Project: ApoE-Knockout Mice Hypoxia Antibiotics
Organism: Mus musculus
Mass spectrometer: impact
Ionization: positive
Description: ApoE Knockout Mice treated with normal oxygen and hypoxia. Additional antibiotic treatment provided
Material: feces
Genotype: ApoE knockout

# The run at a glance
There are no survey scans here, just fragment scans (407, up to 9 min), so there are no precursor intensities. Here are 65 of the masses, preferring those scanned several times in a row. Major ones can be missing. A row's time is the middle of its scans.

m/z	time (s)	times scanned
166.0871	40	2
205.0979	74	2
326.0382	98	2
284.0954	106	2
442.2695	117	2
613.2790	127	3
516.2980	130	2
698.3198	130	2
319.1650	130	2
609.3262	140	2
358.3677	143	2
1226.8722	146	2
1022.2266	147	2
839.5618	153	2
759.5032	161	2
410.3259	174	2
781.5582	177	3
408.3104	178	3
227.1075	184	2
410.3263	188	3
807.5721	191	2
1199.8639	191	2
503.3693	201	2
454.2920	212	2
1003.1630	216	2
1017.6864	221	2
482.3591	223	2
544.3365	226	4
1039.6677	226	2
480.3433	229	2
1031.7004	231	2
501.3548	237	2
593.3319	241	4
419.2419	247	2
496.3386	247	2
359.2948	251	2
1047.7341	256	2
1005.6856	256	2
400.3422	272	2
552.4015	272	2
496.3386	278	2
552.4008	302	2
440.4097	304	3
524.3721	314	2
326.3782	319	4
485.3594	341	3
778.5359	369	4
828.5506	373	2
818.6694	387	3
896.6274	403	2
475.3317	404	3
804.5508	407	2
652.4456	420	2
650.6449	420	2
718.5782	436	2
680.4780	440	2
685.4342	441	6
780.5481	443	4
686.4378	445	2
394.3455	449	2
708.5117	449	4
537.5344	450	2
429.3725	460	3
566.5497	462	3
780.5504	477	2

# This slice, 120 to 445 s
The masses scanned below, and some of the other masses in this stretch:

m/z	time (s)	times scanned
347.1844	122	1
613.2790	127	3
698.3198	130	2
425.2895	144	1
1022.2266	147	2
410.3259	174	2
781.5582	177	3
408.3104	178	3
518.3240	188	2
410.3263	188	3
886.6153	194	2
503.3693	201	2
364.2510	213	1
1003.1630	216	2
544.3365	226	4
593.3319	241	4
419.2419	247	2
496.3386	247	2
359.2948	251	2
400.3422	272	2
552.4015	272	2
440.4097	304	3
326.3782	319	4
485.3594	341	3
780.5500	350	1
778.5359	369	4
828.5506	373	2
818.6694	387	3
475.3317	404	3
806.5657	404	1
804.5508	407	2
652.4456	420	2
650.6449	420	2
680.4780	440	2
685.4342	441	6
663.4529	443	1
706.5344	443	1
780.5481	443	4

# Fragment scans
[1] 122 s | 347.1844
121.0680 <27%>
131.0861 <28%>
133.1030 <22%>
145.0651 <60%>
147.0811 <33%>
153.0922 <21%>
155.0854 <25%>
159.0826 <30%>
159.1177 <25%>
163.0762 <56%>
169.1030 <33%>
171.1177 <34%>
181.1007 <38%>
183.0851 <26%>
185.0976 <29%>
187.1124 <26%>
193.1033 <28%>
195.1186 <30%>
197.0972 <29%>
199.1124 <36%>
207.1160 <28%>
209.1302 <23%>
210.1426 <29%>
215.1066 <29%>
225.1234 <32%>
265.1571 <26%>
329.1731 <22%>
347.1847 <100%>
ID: The ion is C20H27O5+.
Peak formulas, by exact mass:
  347.1847 C20H27O5+ precursor
  329.1731 C20H25O4+ (H2O lost)
  265.1571 C19H21O+
  215.1066 C14H15O2+
  199.1124 C14H15O+
  197.0972 C14H13O+
  195.1186 C15H15+
  187.1124 C13H15O+
  185.0976 C13H13O+
  181.1007 C14H13+
  171.1177 C13H15+
  163.0762 C10H11O2+
  159.1177 C12H15+
  155.0854 C12H11+
  153.0922 C9H13O2+
  147.0811 C10H11O+
  145.0651 C10H9O+
  131.0861 C10H11+

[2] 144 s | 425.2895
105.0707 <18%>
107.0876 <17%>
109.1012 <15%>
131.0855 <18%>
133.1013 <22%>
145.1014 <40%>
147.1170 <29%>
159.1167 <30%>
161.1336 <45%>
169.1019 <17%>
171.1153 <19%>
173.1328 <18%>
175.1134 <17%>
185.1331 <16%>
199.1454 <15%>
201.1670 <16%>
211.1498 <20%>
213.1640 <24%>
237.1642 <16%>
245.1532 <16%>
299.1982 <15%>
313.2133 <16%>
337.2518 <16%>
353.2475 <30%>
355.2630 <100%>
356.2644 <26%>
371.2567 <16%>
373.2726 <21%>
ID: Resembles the [M+H-H2O]+ spectrum of Muricholic acid (CC(CCC(=O)O)C1CCC2C3C(O)C(O)C4CC(O)CCC4(C)C3CCC12C, m/z 391.2843); the precursor differs by +H2O2. That gives C24H41O6+. Treat the relationship as a lead only.
Peak formulas, by exact mass:
  371.2567 C24H35O3+ (3 H2O lost)
  353.2475 C24H33O2+
  213.1640 C16H21+
  211.1498 C16H19+
  185.1331 C14H17+
  173.1328 C13H17+
  161.1336 C12H17+
  159.1167 C12H15+
  147.1170 C11H15+
  145.1014 C11H13+
  133.1013 C10H13+
  131.0855 C10H11+
  109.1012 C8H13+
  105.0707 C8H9+

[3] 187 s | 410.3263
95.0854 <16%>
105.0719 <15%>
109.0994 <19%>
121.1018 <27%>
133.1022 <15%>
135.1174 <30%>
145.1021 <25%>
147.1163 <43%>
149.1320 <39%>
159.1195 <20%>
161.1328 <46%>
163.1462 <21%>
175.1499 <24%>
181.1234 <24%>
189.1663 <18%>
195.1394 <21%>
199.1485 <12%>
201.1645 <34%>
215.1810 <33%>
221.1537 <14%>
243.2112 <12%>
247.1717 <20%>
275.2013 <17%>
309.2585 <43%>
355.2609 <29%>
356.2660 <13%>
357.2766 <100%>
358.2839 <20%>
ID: Tentatively Hyodeoxycholic acid, CC(CCC(=O)O)C1CCC2C3CC(O)C4CC(O)CCC4(C)C3CCC12C or a related isomer (C24H40O4, [M+NH4]+). Likely class: Steroids and steroid derivatives.
Peak formulas, by exact mass:
  357.2766 C24H37O2+ (2 H2O + NH3 lost)
  309.2585 C23H33+
  221.1537 C14H21O2+
  215.1810 C16H23+
  201.1645 C15H21+
  199.1485 C15H19+
  195.1394 C12H19O2+
  181.1234 C11H17O2+
  161.1328 C12H17+
  149.1320 C11H17+
  147.1163 C11H15+
  145.1021 C11H13+
  135.1174 C10H15+
  133.1022 C10H13+
  121.1018 C9H13+
  95.0854 C7H11+

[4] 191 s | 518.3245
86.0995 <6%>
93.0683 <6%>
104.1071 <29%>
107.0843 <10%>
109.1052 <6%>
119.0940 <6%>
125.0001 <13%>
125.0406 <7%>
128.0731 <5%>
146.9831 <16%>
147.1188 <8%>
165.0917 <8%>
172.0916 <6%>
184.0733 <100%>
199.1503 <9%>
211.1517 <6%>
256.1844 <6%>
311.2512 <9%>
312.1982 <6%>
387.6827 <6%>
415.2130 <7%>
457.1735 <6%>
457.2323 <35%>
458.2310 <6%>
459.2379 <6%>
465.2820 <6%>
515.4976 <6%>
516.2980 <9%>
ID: A weak lead: LPC 18:3, C26H48NO7P, [M+H]+. This scan alone may not settle the call.
Peak formulas, by exact mass:
  184.0733 C5H15NO4P+
  165.0917 C10H13O2+
  125.0001 C2H6O4P+
  104.1071 C5H14NO+

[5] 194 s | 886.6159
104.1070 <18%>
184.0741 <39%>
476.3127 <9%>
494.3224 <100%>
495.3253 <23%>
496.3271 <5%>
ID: Best ion formula, uncertain: C48H89NO11P+. This scan alone may not settle the call.
Peak formulas, by exact mass:
  494.3224 C24H49NO7P+
  476.3127 C24H47NO6P+
  184.0741 C5H15NO4P+
  104.1070 C5H14NO+

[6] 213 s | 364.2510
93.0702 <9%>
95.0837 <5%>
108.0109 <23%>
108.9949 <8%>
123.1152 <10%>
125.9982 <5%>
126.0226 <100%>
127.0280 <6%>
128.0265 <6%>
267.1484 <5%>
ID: Formula C18H37NO4S, ion [M+H]+. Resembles Tau-C16:0 (CCCCCCCCCCCCCCCC(=O)NCCS(=O)(=O)O) but not peak for peak; possibly an isomer. Branching and double-bond position are not determined by this spectrum. Compound class: Fatty Acyls.
Peak formulas, by exact mass:
  126.0226 C2H8NO3S+
  108.0109 C2H6NO2S+

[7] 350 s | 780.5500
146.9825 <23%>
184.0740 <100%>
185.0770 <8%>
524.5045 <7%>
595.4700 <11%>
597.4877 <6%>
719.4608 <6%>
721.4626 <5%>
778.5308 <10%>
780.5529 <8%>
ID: C44H79NO8P+; most likely C44H78NO8P as [M+H]+. No structure assigned. Likely class: Glycerophospholipids.
Peak formulas, by exact mass:
  780.5529 C44H79NO8P+ precursor
  524.5045 C33H66NO3+
  184.0740 C5H15NO4P+

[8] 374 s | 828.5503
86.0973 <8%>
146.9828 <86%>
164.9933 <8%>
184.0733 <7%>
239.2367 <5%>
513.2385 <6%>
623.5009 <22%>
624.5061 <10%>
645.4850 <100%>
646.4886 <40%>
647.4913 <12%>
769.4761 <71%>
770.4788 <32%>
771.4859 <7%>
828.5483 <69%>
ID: The ion is C46H80NNaO8P+. Likely class: Glycerophospholipids.
Peak formulas, by exact mass:
  828.5483 C46H80NNaO8P+ precursor
  769.4761 C43H71NaO8P+ (C3H9N lost)
  513.2385 C27H39NaO6P+
  239.2367 C16H31O+
  164.9933 C2H7NaO5P+
  146.9828 C2H5NaO4P+
  86.0973 C5H12N+

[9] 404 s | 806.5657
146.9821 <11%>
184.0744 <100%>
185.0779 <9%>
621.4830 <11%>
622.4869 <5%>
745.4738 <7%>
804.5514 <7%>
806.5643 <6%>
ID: C46H81NO8P+; most likely C46H80NO8P as [M+H]+. No structure assigned. Likely class: Glycerophospholipids.
Peak formulas, by exact mass:
  806.5643 C46H81NO8P+ precursor
  621.4830 C34H70O7P+
  184.0744 C5H15NO4P+

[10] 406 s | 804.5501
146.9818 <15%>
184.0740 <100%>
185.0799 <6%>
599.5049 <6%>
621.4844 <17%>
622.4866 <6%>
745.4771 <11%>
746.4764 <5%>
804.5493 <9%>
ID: The ion is C44H80NNaO8P+.
Peak formulas, by exact mass:
  804.5493 C44H80NNaO8P+ precursor
  746.4764 C40H70NNaO8P+ (C4H10 lost)
  745.4771 C41H71NaO8P+ (C3H9N lost)
  146.9818 C2H5NaO4P+

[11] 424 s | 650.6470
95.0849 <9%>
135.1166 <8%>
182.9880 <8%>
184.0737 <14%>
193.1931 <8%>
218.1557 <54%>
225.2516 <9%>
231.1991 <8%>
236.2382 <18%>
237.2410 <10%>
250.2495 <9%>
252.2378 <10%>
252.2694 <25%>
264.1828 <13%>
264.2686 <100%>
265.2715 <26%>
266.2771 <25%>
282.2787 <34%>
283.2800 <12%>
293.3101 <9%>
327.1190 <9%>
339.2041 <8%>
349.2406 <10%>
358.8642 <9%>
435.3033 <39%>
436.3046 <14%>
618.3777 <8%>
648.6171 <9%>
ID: Fragments are those of a ceramide. Mass fits Cer 18:1;O2/24:0, C42H83NO3, as [M+H]+. Double-bond positions are not determined.
Peak formulas, by exact mass:
  282.2787 C18H36NO+
  264.2686 C18H34N+
  252.2694 C17H34N+
  236.2382 C16H30N+
  135.1166 C10H15+
  95.0849 C7H11+

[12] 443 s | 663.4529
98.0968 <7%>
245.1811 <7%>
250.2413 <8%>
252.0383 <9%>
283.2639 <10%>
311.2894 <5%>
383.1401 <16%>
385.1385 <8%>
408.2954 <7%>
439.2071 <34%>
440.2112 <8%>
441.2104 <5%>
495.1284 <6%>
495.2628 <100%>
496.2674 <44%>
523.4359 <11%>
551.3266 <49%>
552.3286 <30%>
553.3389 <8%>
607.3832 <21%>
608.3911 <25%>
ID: [M+H]+ of Tris(2,4-di-tert-butylphenyl)phosphate (C42H63O4P); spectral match. CC(C)(C)c1ccc(OP(=O)(Oc2ccc(C(C)(C)C)cc2C(C)(C)C)Oc2ccc(C(C)(C)C)cc2C(C)(C)C)c(C(C)(C)C)c1.
Peak formulas, by exact mass:
  551.3266 C34H48O4P+
  439.2071 C26H32O4P+
  383.1401 C22H24O4P+

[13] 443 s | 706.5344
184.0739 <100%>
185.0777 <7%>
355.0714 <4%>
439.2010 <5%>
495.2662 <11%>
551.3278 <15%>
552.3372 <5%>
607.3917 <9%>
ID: Level 3: PC 30:0 | C38H76NO8P | [M+H]+.
Peak formulas, by exact mass:
  184.0739 C5H15NO4P+

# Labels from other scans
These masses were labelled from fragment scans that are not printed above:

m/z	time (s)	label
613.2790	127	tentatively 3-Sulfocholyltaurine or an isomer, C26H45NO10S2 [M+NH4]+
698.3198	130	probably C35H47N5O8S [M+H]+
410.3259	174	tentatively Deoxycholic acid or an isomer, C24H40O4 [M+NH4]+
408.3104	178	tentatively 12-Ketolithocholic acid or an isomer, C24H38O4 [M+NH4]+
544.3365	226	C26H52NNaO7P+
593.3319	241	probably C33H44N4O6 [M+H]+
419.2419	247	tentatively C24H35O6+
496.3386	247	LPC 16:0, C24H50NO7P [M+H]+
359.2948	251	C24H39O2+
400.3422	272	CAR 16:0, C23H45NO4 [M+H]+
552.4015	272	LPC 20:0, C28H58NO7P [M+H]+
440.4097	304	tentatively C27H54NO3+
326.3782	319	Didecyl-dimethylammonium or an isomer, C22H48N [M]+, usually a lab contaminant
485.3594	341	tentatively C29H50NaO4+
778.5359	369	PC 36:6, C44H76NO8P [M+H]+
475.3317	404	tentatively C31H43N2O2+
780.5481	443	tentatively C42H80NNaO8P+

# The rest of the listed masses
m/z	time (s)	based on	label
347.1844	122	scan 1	C20H27O5+
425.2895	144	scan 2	C24H41O6+
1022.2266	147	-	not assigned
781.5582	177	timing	probably [2M+H]+ of the molecule that gives 408.3104 (tentatively 12-Ketolithocholic acid or an isomer)
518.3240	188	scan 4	tentatively LPC 18:3, C26H48NO7P [M+H]+
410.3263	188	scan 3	tentatively Hyodeoxycholic acid or an isomer, C24H40O4 [M+NH4]+
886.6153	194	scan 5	tentatively C48H89NO11P+
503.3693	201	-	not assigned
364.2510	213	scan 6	tentatively Tau-C16:0 or an isomer, C18H37NO4S [M+H]+
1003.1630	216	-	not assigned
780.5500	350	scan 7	probably C44H78NO8P [M+H]+
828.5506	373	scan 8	C46H80NNaO8P+
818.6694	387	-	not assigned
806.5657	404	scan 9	probably C46H80NO8P [M+H]+
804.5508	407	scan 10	C44H80NNaO8P+
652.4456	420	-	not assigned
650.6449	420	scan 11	Cer 18:1;O2/24:0, C42H83NO3 [M+H]+
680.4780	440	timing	probably [M+NH4]+ of the molecule that gives 663.4529 (putatively Tris(2,4-di-tert-butylphenyl)phosphate), usually a lab contaminant
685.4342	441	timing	probably [M+Na]+ of the molecule that gives 663.4529 (putatively Tris(2,4-di-tert-butylphenyl)phosphate), usually a lab contaminant
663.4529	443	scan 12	putatively Tris(2,4-di-tert-butylphenyl)phosphate, C42H63O4P [M+H]+, usually a lab contaminant
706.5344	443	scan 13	PC 30:0, C38H76NO8P [M+H]+

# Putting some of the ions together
- At 178 s, 2 masses probably come from one molecule, tentatively 12-Ketolithocholic acid or an isomer (C24H38O4): 408.3104 [M+NH4]+ and 781.5582 [2M+H]+.
- At 443 s, 3 masses probably come from one molecule, putatively Tris(2,4-di-tert-butylphenyl)phosphate (C42H63O4P), usually a lab contaminant: 663.4529 [M+H]+, 685.4342 [M+Na]+ and 680.4780 [M+NH4]+.